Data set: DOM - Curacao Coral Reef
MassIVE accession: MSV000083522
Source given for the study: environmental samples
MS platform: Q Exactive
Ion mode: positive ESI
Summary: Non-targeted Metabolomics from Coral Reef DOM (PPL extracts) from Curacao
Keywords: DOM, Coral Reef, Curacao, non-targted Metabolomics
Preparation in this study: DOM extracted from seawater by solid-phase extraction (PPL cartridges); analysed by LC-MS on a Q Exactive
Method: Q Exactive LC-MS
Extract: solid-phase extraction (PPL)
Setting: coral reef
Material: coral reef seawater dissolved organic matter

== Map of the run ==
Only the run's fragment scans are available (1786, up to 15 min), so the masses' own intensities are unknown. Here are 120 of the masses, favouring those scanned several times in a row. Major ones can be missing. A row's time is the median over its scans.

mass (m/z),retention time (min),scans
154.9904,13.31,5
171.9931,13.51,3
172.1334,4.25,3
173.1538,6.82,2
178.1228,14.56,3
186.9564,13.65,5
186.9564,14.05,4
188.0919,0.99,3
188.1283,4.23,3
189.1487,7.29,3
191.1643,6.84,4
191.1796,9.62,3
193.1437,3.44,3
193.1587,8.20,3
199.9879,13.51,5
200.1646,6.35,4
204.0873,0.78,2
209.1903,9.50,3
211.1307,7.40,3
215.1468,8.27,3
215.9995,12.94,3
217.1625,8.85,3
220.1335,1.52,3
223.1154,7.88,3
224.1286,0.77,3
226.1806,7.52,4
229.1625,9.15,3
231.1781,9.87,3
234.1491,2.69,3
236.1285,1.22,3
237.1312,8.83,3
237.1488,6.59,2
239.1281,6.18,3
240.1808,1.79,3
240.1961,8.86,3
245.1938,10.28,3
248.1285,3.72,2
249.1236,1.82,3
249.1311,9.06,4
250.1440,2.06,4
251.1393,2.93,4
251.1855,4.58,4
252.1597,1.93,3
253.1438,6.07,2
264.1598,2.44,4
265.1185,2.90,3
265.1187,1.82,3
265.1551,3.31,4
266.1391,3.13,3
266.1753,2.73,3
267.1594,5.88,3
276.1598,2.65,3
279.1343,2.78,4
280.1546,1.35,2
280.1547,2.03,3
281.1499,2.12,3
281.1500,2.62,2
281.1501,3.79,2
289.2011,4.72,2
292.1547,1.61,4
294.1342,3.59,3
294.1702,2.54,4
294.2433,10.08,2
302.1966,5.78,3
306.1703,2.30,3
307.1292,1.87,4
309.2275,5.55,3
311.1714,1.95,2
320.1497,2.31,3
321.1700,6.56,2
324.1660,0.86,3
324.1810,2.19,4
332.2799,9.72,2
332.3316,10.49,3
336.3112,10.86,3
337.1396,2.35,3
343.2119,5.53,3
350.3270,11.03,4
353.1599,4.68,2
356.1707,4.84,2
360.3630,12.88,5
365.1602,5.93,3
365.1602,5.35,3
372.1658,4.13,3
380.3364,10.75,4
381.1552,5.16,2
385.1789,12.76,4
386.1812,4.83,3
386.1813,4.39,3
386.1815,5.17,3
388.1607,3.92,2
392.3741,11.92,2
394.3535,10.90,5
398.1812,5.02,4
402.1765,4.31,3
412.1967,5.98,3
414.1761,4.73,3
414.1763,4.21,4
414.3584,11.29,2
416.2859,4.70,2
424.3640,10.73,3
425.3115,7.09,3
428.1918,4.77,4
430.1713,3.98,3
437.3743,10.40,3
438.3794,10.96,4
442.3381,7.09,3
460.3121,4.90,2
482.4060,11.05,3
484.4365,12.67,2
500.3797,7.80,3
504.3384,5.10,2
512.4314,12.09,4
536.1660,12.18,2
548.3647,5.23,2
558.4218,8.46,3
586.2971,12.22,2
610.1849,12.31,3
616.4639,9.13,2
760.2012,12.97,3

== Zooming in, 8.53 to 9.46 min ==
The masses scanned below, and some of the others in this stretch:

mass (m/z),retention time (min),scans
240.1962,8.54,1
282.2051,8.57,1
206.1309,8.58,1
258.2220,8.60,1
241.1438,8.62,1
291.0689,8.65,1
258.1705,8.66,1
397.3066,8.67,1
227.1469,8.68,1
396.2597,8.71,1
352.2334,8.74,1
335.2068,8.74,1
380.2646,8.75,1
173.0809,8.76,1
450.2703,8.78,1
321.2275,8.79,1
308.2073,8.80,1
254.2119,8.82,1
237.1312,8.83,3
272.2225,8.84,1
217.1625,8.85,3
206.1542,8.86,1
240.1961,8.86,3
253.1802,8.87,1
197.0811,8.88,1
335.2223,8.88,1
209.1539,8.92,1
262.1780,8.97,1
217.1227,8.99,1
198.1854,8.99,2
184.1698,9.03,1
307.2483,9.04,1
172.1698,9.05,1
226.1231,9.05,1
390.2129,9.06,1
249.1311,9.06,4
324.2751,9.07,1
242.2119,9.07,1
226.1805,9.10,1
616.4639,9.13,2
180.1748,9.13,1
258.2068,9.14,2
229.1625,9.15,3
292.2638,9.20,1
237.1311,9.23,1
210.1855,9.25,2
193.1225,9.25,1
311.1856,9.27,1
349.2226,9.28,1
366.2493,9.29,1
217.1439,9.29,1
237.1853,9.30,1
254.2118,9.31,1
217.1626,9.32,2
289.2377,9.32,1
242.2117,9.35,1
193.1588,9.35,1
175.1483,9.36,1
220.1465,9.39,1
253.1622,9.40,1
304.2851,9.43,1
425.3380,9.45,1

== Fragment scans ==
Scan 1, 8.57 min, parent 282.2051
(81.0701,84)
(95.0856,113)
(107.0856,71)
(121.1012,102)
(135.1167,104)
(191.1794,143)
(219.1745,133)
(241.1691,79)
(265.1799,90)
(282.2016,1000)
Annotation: Fragments with one fitting formula: 135.1167 C10H15+, 121.1012 C9H13+, 107.0856 C8H11+, 95.0856 C7H11+, 81.0701 C6H9+.

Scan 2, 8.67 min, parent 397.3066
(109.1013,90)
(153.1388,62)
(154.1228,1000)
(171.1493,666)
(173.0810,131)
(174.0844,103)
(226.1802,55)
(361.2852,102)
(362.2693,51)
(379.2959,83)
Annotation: C22H41N2O4+; most likely C22H40N2O4 as [M+H]+. No structure assigned.
Peaks: 379.2959 C22H39N2O3+ (loss of H2O); 362.2693 C22H36NO3+ (loss of H2O + NH3); 361.2852 C22H37N2O2+ (loss of 2 H2O); 226.1802 C13H24NO2+ (loss of C9H17NO2); 173.0810 C8H13O4+; 171.1493 C9H19N2O+; 154.1228 C9H16NO+; 153.1388 C9H17N2+; 109.1013 C8H13+
Ranked candidates for C22H40N2O4 [M+H]+: NC(=O)CC1(CNC(=O)CCCCCCCCCCCC(=O)O)CCCCC1 (in silico) (11%); other (89%)

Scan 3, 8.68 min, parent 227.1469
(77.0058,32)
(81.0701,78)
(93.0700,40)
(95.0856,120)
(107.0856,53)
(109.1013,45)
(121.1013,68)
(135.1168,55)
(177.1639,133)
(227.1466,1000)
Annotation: The ion is C13H23OS+.
Peaks: 227.1466 C13H23OS+ (precursor); 177.1639 C13H21+ (loss of H2OS); 135.1168 C10H15+ (loss of C3H8OS); 121.1013 C9H13+ (loss of C4H10OS); 109.1013 C8H13+ (loss of C5H10OS); 107.0856 C8H11+ (loss of C5H12OS); 95.0856 C7H11+ (loss of C6H12OS); 93.0700 C7H9+ (loss of C6H14OS); 81.0701 C6H9+ (loss of C7H14OS); 77.0058 C2H5OS+ (loss of C11H18)

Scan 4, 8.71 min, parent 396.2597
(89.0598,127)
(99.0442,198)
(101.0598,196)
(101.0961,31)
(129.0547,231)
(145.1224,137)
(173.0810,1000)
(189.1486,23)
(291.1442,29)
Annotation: C18H38NO8+; most likely C18H34O8 as [M+NH4]+. No structure assigned.
Peaks: 173.0810 C8H13O4+; 145.1224 C8H17O2+; 129.0547 C6H9O3+; 101.0598 C5H9O2+; 99.0442 C5H7O2+; 89.0598 C4H9O2+
Ranked candidates for C18H34O8 [M+NH4]+: CCCCOCCOCCOCCOCCOC(=O)CCCC(=O)OC (in silico) (19%); other (81%)

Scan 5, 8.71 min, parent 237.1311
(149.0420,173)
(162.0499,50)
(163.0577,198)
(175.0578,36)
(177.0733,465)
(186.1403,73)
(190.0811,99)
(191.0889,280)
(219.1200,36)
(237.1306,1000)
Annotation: The ion is C14H21OS+.
Peaks: 237.1306 C14H21OS+ (precursor); 219.1200 C14H19S+ (loss of H2O); 191.0889 C12H15S+ (loss of C2H6O); 190.0811 C12H14S+•; 186.1403 C14H18+•; 177.0733 C11H13S+ (loss of C3H8O); 175.0578 C11H11S+; 163.0577 C10H11S+ (loss of C4H10O); 162.0499 C10H10S+•; 149.0420 C9H9S+ (loss of C5H12O)

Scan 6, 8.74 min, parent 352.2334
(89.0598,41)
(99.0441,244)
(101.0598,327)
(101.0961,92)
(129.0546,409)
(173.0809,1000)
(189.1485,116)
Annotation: C16H34NO7+; most likely C16H30O7 as [M+NH4]+. No structure assigned.
Peaks: 189.1485 C10H21O3+ (loss of C6H13NO4); 173.0809 C8H13O4+; 129.0546 C6H9O3+; 101.0961 C6H13O+; 101.0598 C5H9O2+; 99.0441 C5H7O2+; 89.0598 C4H9O2+
Ranked candidates for C16H30O7 [M+NH4]+: CCCCOCCOCCOCCOC(=O)CCCC(=O)OC (in silico) (18%); other (82%)

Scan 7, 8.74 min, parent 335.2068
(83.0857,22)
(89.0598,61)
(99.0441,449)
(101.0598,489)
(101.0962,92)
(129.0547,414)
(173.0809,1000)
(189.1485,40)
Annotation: Comes out with scan 6, and the two masses fit one molecule, C16H30O7, as [M+NH4]+ there and [M+H]+ here. The ion is then C16H31O7+.
Peaks: 173.0809 C8H13O4+ (loss of C8H18O3); 129.0547 C6H9O3+; 101.0962 C6H13O+; 101.0598 C5H9O2+; 99.0441 C5H7O2+; 89.0598 C4H9O2+
Ranked candidates for C16H30O7 [M+H]+: CCCCOCCOCCOCCOC(=O)CCCC(=O)OC (in silico) (15%); other (85%)

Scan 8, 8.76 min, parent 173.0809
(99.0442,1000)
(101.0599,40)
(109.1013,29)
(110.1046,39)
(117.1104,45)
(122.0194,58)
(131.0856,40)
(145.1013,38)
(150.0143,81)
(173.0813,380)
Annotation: Best ion formula, uncertain: C8H13O4+.
Peaks: 173.0813 C8H13O4+ (precursor); 101.0599 C5H9O2+ (loss of C3H4O2); 99.0442 C5H7O2+ (loss of C3H6O2)

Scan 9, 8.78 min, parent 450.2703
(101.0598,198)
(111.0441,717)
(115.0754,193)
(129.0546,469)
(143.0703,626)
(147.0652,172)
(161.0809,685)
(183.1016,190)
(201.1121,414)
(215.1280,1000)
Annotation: C21H40NO9+; most likely C21H36O9 as [M+NH4]+. No structure assigned.
Peaks: 215.1280 C11H19O4+; 201.1121 C10H17O4+; 183.1016 C10H15O3+; 161.0809 C7H13O4+; 147.0652 C6H11O4+; 143.0703 C7H11O3+; 129.0546 C6H9O3+; 115.0754 C6H11O2+; 111.0441 C6H7O2+; 101.0598 C5H9O2+

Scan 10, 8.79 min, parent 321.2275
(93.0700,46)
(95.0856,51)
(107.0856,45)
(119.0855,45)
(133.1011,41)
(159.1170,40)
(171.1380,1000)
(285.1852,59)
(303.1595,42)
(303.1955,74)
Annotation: C16H33O6+; most likely C16H32O6 as [M+H]+. No structure assigned.
Peaks: 171.1380 C10H19O2+ (loss of C6H14O4); 133.1011 C10H13+; 119.0855 C9H11+; 107.0856 C8H11+; 95.0856 C7H11+; 93.0700 C7H9+
Ranked candidates for C16H32O6 [M+H]+: 2-[2-[2-(2-hydroxyethoxy)ethoxy]ethoxy]ethyl octanoate, CCCCCCCC(=O)OCCOCCOCCOCCO (24%); other (76%)

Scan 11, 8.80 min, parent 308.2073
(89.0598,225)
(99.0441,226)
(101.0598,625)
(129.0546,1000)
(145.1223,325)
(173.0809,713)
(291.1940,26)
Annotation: C14H30NO6+; most likely C14H26O6 as [M+NH4]+. No structure assigned.
Peaks: 145.1223 C8H17O2+ (loss of C6H13NO4); 129.0546 C6H9O3+; 101.0598 C5H9O2+; 99.0441 C5H7O2+; 89.0598 C4H9O2+
Ranked candidates for C14H26O6 [M+NH4]+: CCCCOCCOCCOC(=O)CCCC(=O)OC (in silico) (14%); 6-[2-(2-butoxyethoxy)ethoxy]-6-oxohexanoic acid, CCCCOCCOCCOC(=O)CCCCC(=O)O (5%); other (81%)

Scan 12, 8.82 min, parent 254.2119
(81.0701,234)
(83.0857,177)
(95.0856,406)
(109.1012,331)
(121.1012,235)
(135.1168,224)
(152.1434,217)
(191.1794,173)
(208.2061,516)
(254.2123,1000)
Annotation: The ion is C15H28NO2+.
Peaks: 254.2123 C15H28NO2+ (precursor); 208.2061 C14H26N+ (loss of CH2O2); 191.1794 C14H23+ (loss of CH5NO2); 152.1434 C10H18N+ (loss of C5H10O2); 135.1168 C10H15+ (loss of C5H13NO2); 121.1012 C9H13+ (loss of C6H15NO2); 109.1012 C8H13+ (loss of C7H15NO2); 95.0856 C7H11+ (loss of C8H17NO2); 83.0857 C6H11+ (loss of C9H17NO2); 81.0701 C6H9+ (loss of C9H19NO2)

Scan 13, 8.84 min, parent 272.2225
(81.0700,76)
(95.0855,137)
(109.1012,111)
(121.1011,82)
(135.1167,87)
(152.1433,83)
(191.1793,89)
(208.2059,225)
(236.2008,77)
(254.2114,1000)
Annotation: C15H30NO3+; most likely C15H29NO3 as [M+H]+. No structure assigned.
Peaks: 254.2114 C15H28NO2+ (loss of H2O); 236.2008 C15H26NO+ (loss of 2 H2O); 208.2059 C14H26N+ (loss of CH2O2 + H2O); 191.1793 C14H23+; 152.1433 C10H18N+ (loss of C5H12O3); 135.1167 C10H15+; 121.1011 C9H13+; 109.1012 C8H13+ (loss of C7H17NO3); 95.0855 C7H11+ (loss of C8H19NO3); 81.0700 C6H9+ (loss of C9H21NO3)
Ranked candidates for C15H29NO3 [M+H]+: 15-amino-15-oxopentadecanoic acid, NC(=O)CCCCCCCCCCCCCC(=O)O (in silico) (16%); other (84%)

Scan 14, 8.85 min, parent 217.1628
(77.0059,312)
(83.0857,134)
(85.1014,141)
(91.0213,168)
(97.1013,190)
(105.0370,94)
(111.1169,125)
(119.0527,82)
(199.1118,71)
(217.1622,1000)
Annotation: C12H25OS+; most likely C12H24OS as [M+H]+. No structure assigned.
Peaks: 217.1622 C12H25OS+ (precursor); 119.0527 C5H11OS+ (loss of C7H14); 111.1169 C8H15+ (loss of C4H10OS); 105.0370 C4H9OS+ (loss of C8H16); 97.1013 C7H13+ (loss of C5H12OS); 91.0213 C3H7OS+ (loss of C9H18); 85.1014 C6H13+ (loss of C6H12OS); 83.0857 C6H11+ (loss of C6H14OS); 77.0059 C2H5OS+ (loss of C10H20)

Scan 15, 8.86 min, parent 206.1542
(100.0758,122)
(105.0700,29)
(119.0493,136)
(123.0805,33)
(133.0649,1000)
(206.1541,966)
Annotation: C13H20NO+; most likely C13H19NO as [M+H]+. No structure assigned. Class: Benzene and substituted derivatives.
Peaks: 206.1541 C13H20NO+ (precursor); 133.0649 C9H9O+ (loss of C4H11N); 119.0493 C8H7O+ (loss of C5H13N); 100.0758 C5H10NO+ (loss of C8H10)

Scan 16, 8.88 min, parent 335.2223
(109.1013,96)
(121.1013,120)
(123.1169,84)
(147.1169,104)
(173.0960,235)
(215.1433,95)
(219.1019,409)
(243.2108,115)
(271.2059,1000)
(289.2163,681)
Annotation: C20H31O4+; most likely C20H30O4 as [M+H]+. No structure assigned.
Peaks: 289.2163 C19H29O2+ (loss of CH2O2); 271.2059 C19H27O+ (loss of CH2O2 + H2O); 243.2108 C18H27+ (loss of C2H4O4); 219.1019 C13H15O3+ (loss of C7H16O); 215.1433 C15H19O+ (loss of C5H12O3); 173.0960 C12H13O+ (loss of C8H18O3); 147.1169 C11H15+ (loss of C9H16O4); 123.1169 C9H15+; 121.1013 C9H13+; 109.1013 C8H13+

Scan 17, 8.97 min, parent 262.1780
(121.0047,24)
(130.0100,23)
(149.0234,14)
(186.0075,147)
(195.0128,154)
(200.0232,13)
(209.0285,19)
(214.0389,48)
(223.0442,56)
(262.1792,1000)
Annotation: The ion is C14H25NNaO2+. Another ion of the same compound would help confirm this.

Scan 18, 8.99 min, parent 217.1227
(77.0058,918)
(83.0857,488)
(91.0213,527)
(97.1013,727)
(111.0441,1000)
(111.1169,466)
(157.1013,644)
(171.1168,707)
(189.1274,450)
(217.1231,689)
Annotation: The ion is C14H17O2+.
Peaks: 217.1231 C14H17O2+ (precursor); 189.1274 C13H17O+ (loss of CO); 171.1168 C13H15+ (loss of CH2O2); 157.1013 C12H13+ (loss of C2H4O2); 111.0441 C6H7O2+ (loss of C8H10); 97.1013 C7H13+ (loss of C7H4O2); 83.0857 C6H11+ (loss of C8H6O2)

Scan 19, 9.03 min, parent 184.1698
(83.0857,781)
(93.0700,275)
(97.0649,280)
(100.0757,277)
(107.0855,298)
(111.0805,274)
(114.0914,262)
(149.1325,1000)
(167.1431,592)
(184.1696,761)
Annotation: The ion is C11H22NO+.
Peaks: 184.1696 C11H22NO+ (precursor); 167.1431 C11H19O+ (loss of NH3); 149.1325 C11H17+ (loss of H2O + NH3); 114.0914 C6H12NO+ (loss of C5H10); 111.0805 C7H11O+ (loss of C4H11N); 107.0855 C8H11+; 100.0757 C5H10NO+ (loss of C6H12); 97.0649 C6H9O+ (loss of C5H13N); 93.0700 C7H9+; 83.0857 C6H11+ (loss of C5H11NO)
Ranked candidates for C11H23NO2 [M+H-H2O]+: 3-hydroxyundecanamide, CCCCCCCCC(O)CC(N)=O (5%); other (95%)

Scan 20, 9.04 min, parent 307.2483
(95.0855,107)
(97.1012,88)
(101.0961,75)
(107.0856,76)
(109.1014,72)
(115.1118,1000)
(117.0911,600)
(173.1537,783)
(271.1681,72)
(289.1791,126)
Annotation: C16H35O5+; most likely C16H34O5 as [M+H]+. No structure assigned. Class: Organooxygen compounds.
Peaks: 173.1537 C10H21O2+ (loss of C6H14O3); 117.0911 C6H13O2+ (loss of C10H22O3); 115.1118 C7H15O+ (loss of C9H20O4); 109.1014 C8H13+; 107.0856 C8H11+; 101.0961 C6H13O+; 97.1012 C7H13+; 95.0855 C7H11+
Ranked candidates for C16H34O5 [M+H]+: CCCCOCC(C)OCC(C)OCC(C)OCC(C)O (9%); 2-[2-[2-(2-butoxypropoxy)propoxy]propoxy]propan-1-ol, CCCCOC(C)COC(C)COC(C)COC(C)CO (3%); other (88%)

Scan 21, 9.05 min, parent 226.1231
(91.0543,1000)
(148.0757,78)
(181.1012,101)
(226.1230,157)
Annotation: The ion is C15H16NO+.
Peaks: 226.1230 C15H16NO+ (precursor); 181.1012 C14H13+ (loss of CH3NO); 148.0757 C9H10NO+ (loss of C6H6); 91.0543 C7H7+ (loss of C8H9NO)

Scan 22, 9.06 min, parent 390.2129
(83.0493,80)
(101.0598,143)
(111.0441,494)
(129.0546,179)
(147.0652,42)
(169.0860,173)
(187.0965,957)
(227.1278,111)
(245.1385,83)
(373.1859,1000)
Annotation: The ion is C18H32NO8+. Class: Carboxylic acids and derivatives.
Peaks: 373.1859 C18H29O8+ (loss of NH3); 245.1385 C12H21O5+ (loss of C6H11NO3); 227.1278 C12H19O4+ (loss of C6H13NO4); 187.0965 C9H15O4+; 169.0860 C9H13O3+; 147.0652 C6H11O4+; 129.0546 C6H9O3+; 111.0441 C6H7O2+; 101.0598 C5H9O2+; 83.0493 C5H7O+

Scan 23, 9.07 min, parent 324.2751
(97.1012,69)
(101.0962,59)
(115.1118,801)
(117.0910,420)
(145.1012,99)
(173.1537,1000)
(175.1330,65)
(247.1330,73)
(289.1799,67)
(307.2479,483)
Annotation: Appears at about the same time as scan 20, and the two masses fit one molecule, C16H34O5, as [M+H]+ there and [M+NH4]+ here. That would make the ion C16H38NO5+.
Peaks: 307.2479 C16H35O5+ (loss of NH3); 175.1330 C9H19O3+; 173.1537 C10H21O2+; 145.1012 C11H13+; 117.0910 C6H13O2+; 115.1118 C7H15O+; 101.0962 C6H13O+; 97.1012 C7H13+
Ranked candidates for C16H34O5 [M+NH4]+: CCCCOCC(C)OCC(C)OCC(C)OCC(C)O (45%); 3-[3-[3-(3-butoxypropoxy)propoxy]propoxy]propan-1-ol, CCCCOCCCOCCCOCCCOCCCO (16%); 2-[2-[2-(2-butoxypropoxy)propoxy]propoxy]propan-1-ol, CCCCOC(C)COC(C)COC(C)COC(C)CO (4%); other (35%)

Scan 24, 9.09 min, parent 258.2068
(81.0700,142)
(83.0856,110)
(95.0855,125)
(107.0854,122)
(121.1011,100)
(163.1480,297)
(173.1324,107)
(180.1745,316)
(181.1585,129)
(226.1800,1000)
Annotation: C14H28NO3+; most likely C14H27NO3 as [M+H]+. No structure assigned. Class: Fatty Acyls.
Peaks: 226.1800 C13H24NO2+ (loss of CH4O); 181.1585 C12H21O+ (loss of C2H7NO2); 180.1745 C12H22N+ (loss of C2H6O3); 173.1324 C13H17+; 163.1480 C12H19+; 121.1011 C9H13+; 107.0854 C8H11+; 95.0855 C7H11+ (loss of C7H17NO3); 83.0856 C6H11+ (loss of C8H17NO3); 81.0700 C6H9+ (loss of C8H19NO3)
Ranked candidates for C14H27NO3 [M+H]+: COC(=O)CCCCCCCCCCCC(N)=O (in silico) (9%); 14-amino-14-oxotetradecanoic acid, NC(=O)CCCCCCCCCCCCC(=O)O (in silico) (3%); other (88%)

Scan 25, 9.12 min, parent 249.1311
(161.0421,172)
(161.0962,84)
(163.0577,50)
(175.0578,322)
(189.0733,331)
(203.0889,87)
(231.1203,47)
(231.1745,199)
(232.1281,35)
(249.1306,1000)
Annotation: The ion is C15H21OS+.
Peaks: 249.1306 C15H21OS+ (precursor); 232.1281 C15H20S+•; 231.1203 C15H19S+ (loss of H2O); 203.0889 C13H15S+ (loss of C2H6O); 189.0733 C12H13S+ (loss of C3H8O); 175.0578 C11H11S+ (loss of C4H10O); 163.0577 C10H11S+ (loss of C5H10O); 161.0962 C11H13O+ (loss of C4H8S); 161.0421 C10H9S+ (loss of C5H12O)

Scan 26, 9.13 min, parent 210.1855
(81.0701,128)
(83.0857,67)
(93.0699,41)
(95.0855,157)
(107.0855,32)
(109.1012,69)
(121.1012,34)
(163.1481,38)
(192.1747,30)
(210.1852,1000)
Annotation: The ion is C13H24NO+.
Peaks: 210.1852 C13H24NO+ (precursor); 192.1747 C13H22N+ (loss of H2O); 163.1481 C12H19+ (loss of CH5NO); 121.1012 C9H13+ (loss of C4H11NO); 109.1012 C8H13+ (loss of C5H11NO); 107.0855 C8H11+ (loss of C5H13NO); 95.0855 C7H11+ (loss of C6H13NO); 93.0699 C7H9+ (loss of C6H15NO); 83.0857 C6H11+ (loss of C7H13NO); 81.0701 C6H9+ (loss of C7H15NO)

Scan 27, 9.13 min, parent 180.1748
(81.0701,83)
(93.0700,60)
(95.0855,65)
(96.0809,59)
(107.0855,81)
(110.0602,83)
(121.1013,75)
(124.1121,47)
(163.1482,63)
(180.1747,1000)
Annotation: The ion is C12H22N+. Possibly formed in the source.
Peaks: 180.1747 C12H22N+ (precursor); 163.1482 C12H19+ (loss of NH3); 124.1121 C8H14N+ (loss of C4H8); 121.1013 C9H13+ (loss of C3H9N); 107.0855 C8H11+ (loss of C4H11N); 96.0809 C6H10N+ (loss of C6H12); 95.0855 C7H11+ (loss of C5H11N); 93.0700 C7H9+ (loss of C5H13N); 81.0701 C6H9+ (loss of C6H13N)

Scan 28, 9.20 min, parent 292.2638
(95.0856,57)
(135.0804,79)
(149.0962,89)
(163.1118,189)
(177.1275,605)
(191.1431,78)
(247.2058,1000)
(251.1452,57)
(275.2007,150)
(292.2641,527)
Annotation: The ion is C19H34NO+. Class: Benzene and substituted derivatives.
Peaks: 292.2641 C19H34NO+ (precursor); 247.2058 C17H27O+ (loss of C2H7N); 191.1431 C13H19O+ (loss of C6H15N); 177.1275 C12H17O+ (loss of C7H17N); 163.1118 C11H15O+ (loss of C8H19N); 149.0962 C10H13O+ (loss of C9H21N); 135.0804 C9H11O+ (loss of C10H23N); 95.0856 C7H11+ (loss of C12H23NO)

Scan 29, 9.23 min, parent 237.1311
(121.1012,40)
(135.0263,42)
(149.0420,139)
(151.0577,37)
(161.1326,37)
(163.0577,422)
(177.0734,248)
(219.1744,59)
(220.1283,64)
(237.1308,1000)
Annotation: The ion is C14H21OS+.
Peaks: 237.1308 C14H21OS+ (precursor); 220.1283 C14H20S+•; 177.0734 C11H13S+ (loss of C3H8O); 163.0577 C10H11S+ (loss of C4H10O); 161.1326 C12H17+ (loss of C2H4OS); 151.0577 C9H11S+ (loss of C5H10O); 149.0420 C9H9S+ (loss of C5H12O); 135.0263 C8H7S+ (loss of C6H14O); 121.1012 C9H13+ (loss of C5H8OS)

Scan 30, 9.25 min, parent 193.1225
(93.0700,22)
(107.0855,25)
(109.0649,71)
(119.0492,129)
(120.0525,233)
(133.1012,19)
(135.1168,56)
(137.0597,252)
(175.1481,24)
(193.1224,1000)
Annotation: The ion is C12H17O2+.
Peaks: 193.1224 C12H17O2+ (precursor); 137.0597 C8H9O2+ (loss of C4H8); 135.1168 C10H15+ (loss of C2H2O2); 133.1012 C10H13+ (loss of C2H4O2); 119.0492 C8H7O+ (loss of C4H10O); 109.0649 C7H9O+ (loss of C5H8O); 107.0855 C8H11+ (loss of C4H6O2); 93.0700 C7H9+ (loss of C5H8O2)

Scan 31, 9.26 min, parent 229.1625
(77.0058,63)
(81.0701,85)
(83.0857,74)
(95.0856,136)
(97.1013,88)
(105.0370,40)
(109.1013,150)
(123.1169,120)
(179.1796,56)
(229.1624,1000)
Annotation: C13H25OS+; most likely C13H24OS as [M+H]+. No structure assigned.
Peaks: 229.1624 C13H25OS+ (precursor); 179.1796 C13H23+ (loss of H2OS); 123.1169 C9H15+ (loss of C4H10OS); 109.1013 C8H13+ (loss of C5H12OS); 105.0370 C4H9OS+ (loss of C9H16); 97.1013 C7H13+ (loss of C6H12OS); 95.0856 C7H11+ (loss of C6H14OS); 83.0857 C6H11+ (loss of C7H14OS); 81.0701 C6H9+ (loss of C7H16OS); 77.0058 C2H5OS+ (loss of C11H20)

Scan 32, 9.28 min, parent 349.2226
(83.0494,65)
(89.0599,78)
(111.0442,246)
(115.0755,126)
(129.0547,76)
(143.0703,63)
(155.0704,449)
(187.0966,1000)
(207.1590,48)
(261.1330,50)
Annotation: C17H33O7+; most likely C17H32O7 as [M+H]+. No structure assigned.
Peaks: 261.1330 C12H21O6+ (loss of C5H12O); 207.1590 C10H23O4+ (loss of C7H10O3); 187.0966 C9H15O4+ (loss of C8H18O3); 155.0704 C8H11O3+; 143.0703 C7H11O3+; 129.0547 C6H9O3+; 115.0755 C6H11O2+; 111.0442 C6H7O2+; 89.0599 C4H9O2+; 83.0494 C5H7O+

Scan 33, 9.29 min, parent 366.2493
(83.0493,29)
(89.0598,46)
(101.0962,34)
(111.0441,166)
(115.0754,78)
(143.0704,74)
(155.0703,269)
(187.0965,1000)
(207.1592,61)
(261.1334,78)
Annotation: Elutes with scan 32, and the two masses fit one molecule, C17H32O7, as [M+H]+ there and [M+NH4]+ here. So this ion is probably C17H36NO7+.
Peaks: 207.1592 C10H23O4+ (loss of C7H13NO3); 187.0965 C9H15O4+; 155.0703 C8H11O3+; 143.0704 C7H11O3+; 115.0754 C6H11O2+; 111.0441 C6H7O2+; 89.0598 C4H9O2+
Ranked candidates for C17H32O7 [M+NH4]+: CCCCOCCOCCOCCOC(=O)CCCCC(=O)OC (in silico) (15%); other (85%)

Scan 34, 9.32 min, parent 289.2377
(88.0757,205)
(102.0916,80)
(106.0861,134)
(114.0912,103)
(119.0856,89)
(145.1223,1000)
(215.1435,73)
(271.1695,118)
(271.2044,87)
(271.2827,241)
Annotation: Best ion formula, uncertain: C16H33O4+.
Peaks: 145.1223 C8H17O2+ (loss of C8H16O2); 119.0856 C9H11+

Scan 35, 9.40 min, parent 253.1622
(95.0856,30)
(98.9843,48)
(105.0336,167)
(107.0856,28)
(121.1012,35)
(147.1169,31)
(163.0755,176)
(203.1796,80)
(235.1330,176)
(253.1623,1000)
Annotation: Fragments with one fitting formula: 147.1169 C11H15+, 121.1012 C9H13+, 107.0856 C8H11+, 95.0856 C7H11+.

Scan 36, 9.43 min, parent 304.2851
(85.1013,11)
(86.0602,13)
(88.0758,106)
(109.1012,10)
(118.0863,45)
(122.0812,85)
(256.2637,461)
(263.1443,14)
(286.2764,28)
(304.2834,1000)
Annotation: Tentatively N,N-bis(2-hydroxyethyl)tridecan-1-amine oxide, CCCCCCCCCCCCC[N+]([O-])(CCO)CCO or a related isomer (C17H37NO3, [M+H]+).
Peaks: 304.2834 C17H38NO3+ (precursor); 256.2637 C16H34NO+ (loss of CH4O2); 122.0812 C4H12NO3+ (loss of C13H26); 118.0863 C5H12NO2+ (loss of C12H26O); 88.0758 C4H10NO+

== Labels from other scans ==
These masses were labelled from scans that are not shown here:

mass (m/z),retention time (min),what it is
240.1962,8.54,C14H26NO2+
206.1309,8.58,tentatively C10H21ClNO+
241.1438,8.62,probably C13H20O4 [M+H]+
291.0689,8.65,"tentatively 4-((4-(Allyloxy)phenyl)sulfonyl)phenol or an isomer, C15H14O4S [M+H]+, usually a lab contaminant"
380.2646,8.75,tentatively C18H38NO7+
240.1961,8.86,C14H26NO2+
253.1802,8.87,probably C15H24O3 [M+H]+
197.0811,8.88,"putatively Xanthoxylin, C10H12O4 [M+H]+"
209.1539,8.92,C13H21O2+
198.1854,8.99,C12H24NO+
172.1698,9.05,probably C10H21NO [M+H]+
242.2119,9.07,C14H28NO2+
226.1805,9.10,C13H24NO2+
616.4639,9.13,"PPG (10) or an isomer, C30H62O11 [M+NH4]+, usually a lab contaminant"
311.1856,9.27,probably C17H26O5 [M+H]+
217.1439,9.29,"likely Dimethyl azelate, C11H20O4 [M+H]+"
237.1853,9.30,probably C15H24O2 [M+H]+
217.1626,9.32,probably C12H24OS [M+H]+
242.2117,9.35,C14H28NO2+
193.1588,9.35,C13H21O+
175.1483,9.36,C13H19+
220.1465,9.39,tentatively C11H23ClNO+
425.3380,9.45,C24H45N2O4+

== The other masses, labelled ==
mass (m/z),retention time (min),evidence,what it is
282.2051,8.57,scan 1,no label
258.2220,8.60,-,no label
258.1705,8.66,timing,probably [M+NH4]+ of the molecule that gives 241.1438 (C13H20O4)
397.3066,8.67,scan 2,probably C22H40N2O4 [M+H]+
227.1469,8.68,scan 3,C13H23OS+
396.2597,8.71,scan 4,probably C18H34O8 [M+NH4]+
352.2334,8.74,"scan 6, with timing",probably [M+NH4]+ of the molecule that gives 335.2068 (C16H30O7)
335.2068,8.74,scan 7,probably C16H30O7 [M+H]+
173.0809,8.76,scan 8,tentatively C8H13O4+
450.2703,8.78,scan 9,probably C21H36O9 [M+NH4]+
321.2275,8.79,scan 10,probably C16H32O6 [M+H]+
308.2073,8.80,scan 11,probably C14H26O6 [M+NH4]+
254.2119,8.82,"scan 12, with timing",probably [M+H-H2O]+ of the molecule that gives 272.2225 (C15H29NO3)
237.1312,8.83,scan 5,C14H21OS+
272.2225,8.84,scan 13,probably C15H29NO3 [M+H]+
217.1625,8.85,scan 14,probably C12H24OS [M+H]+
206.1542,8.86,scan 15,probably C13H19NO [M+H]+
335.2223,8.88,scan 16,probably C20H30O4 [M+H]+
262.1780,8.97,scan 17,probably C14H25NNaO2+
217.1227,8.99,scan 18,C14H17O2+
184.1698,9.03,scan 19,C11H22NO+
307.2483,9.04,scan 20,probably C16H34O5 [M+H]+
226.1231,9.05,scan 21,C15H16NO+
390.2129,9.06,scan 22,C18H32NO8+
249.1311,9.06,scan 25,C15H21OS+
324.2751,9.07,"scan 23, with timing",probably [M+NH4]+ of the molecule that gives 307.2483 (C16H34O5)
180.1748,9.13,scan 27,C12H22N+
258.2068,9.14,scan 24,probably C14H27NO3 [M+H]+
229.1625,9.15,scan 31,probably C13H24OS [M+H]+
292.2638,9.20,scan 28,C19H34NO+
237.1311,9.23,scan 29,C14H21OS+
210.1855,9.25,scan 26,C13H24NO+
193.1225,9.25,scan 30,C12H17O2+
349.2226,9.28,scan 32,probably C17H32O7 [M+H]+
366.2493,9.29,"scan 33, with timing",probably [M+NH4]+ of the molecule that gives 349.2226 (C17H32O7)
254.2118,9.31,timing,probably [M+NH4]+ of the molecule that gives 237.1853 (C15H24O2)
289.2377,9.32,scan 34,tentatively C16H33O4+
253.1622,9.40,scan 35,no label
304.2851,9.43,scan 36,"tentatively N,N-bis(2-hydroxyethyl)tridecan-1-amine oxide or an isomer, C17H37NO3 [M+H]+, usually a lab contaminant"

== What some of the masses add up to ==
- At 8.62 min, 2 masses probably come from one molecule, C13H20O4: 241.1438 [M+H]+ and 258.1705 [M+NH4]+.
- At 8.74 min, 2 masses probably come from one molecule, C16H30O7: 335.2068 [M+H]+ and 352.2334 [M+NH4]+.
- At 8.84 min, 2 masses probably come from one molecule, C15H29NO3: 272.2225 [M+H]+ and 254.2119 [M+H-H2O]+.
- At 9.04 min, 2 masses probably come from one molecule, C16H34O5: 307.2483 [M+H]+ and 324.2751 [M+NH4]+.
- At 9.28 min, 2 masses probably come from one molecule, C17H32O7: 349.2226 [M+H]+ and 366.2493 [M+NH4]+.
- At 9.30 min, 2 masses probably come from one molecule, C15H24O2: 237.1853 [M+H]+ and 254.2118 [M+NH4]+.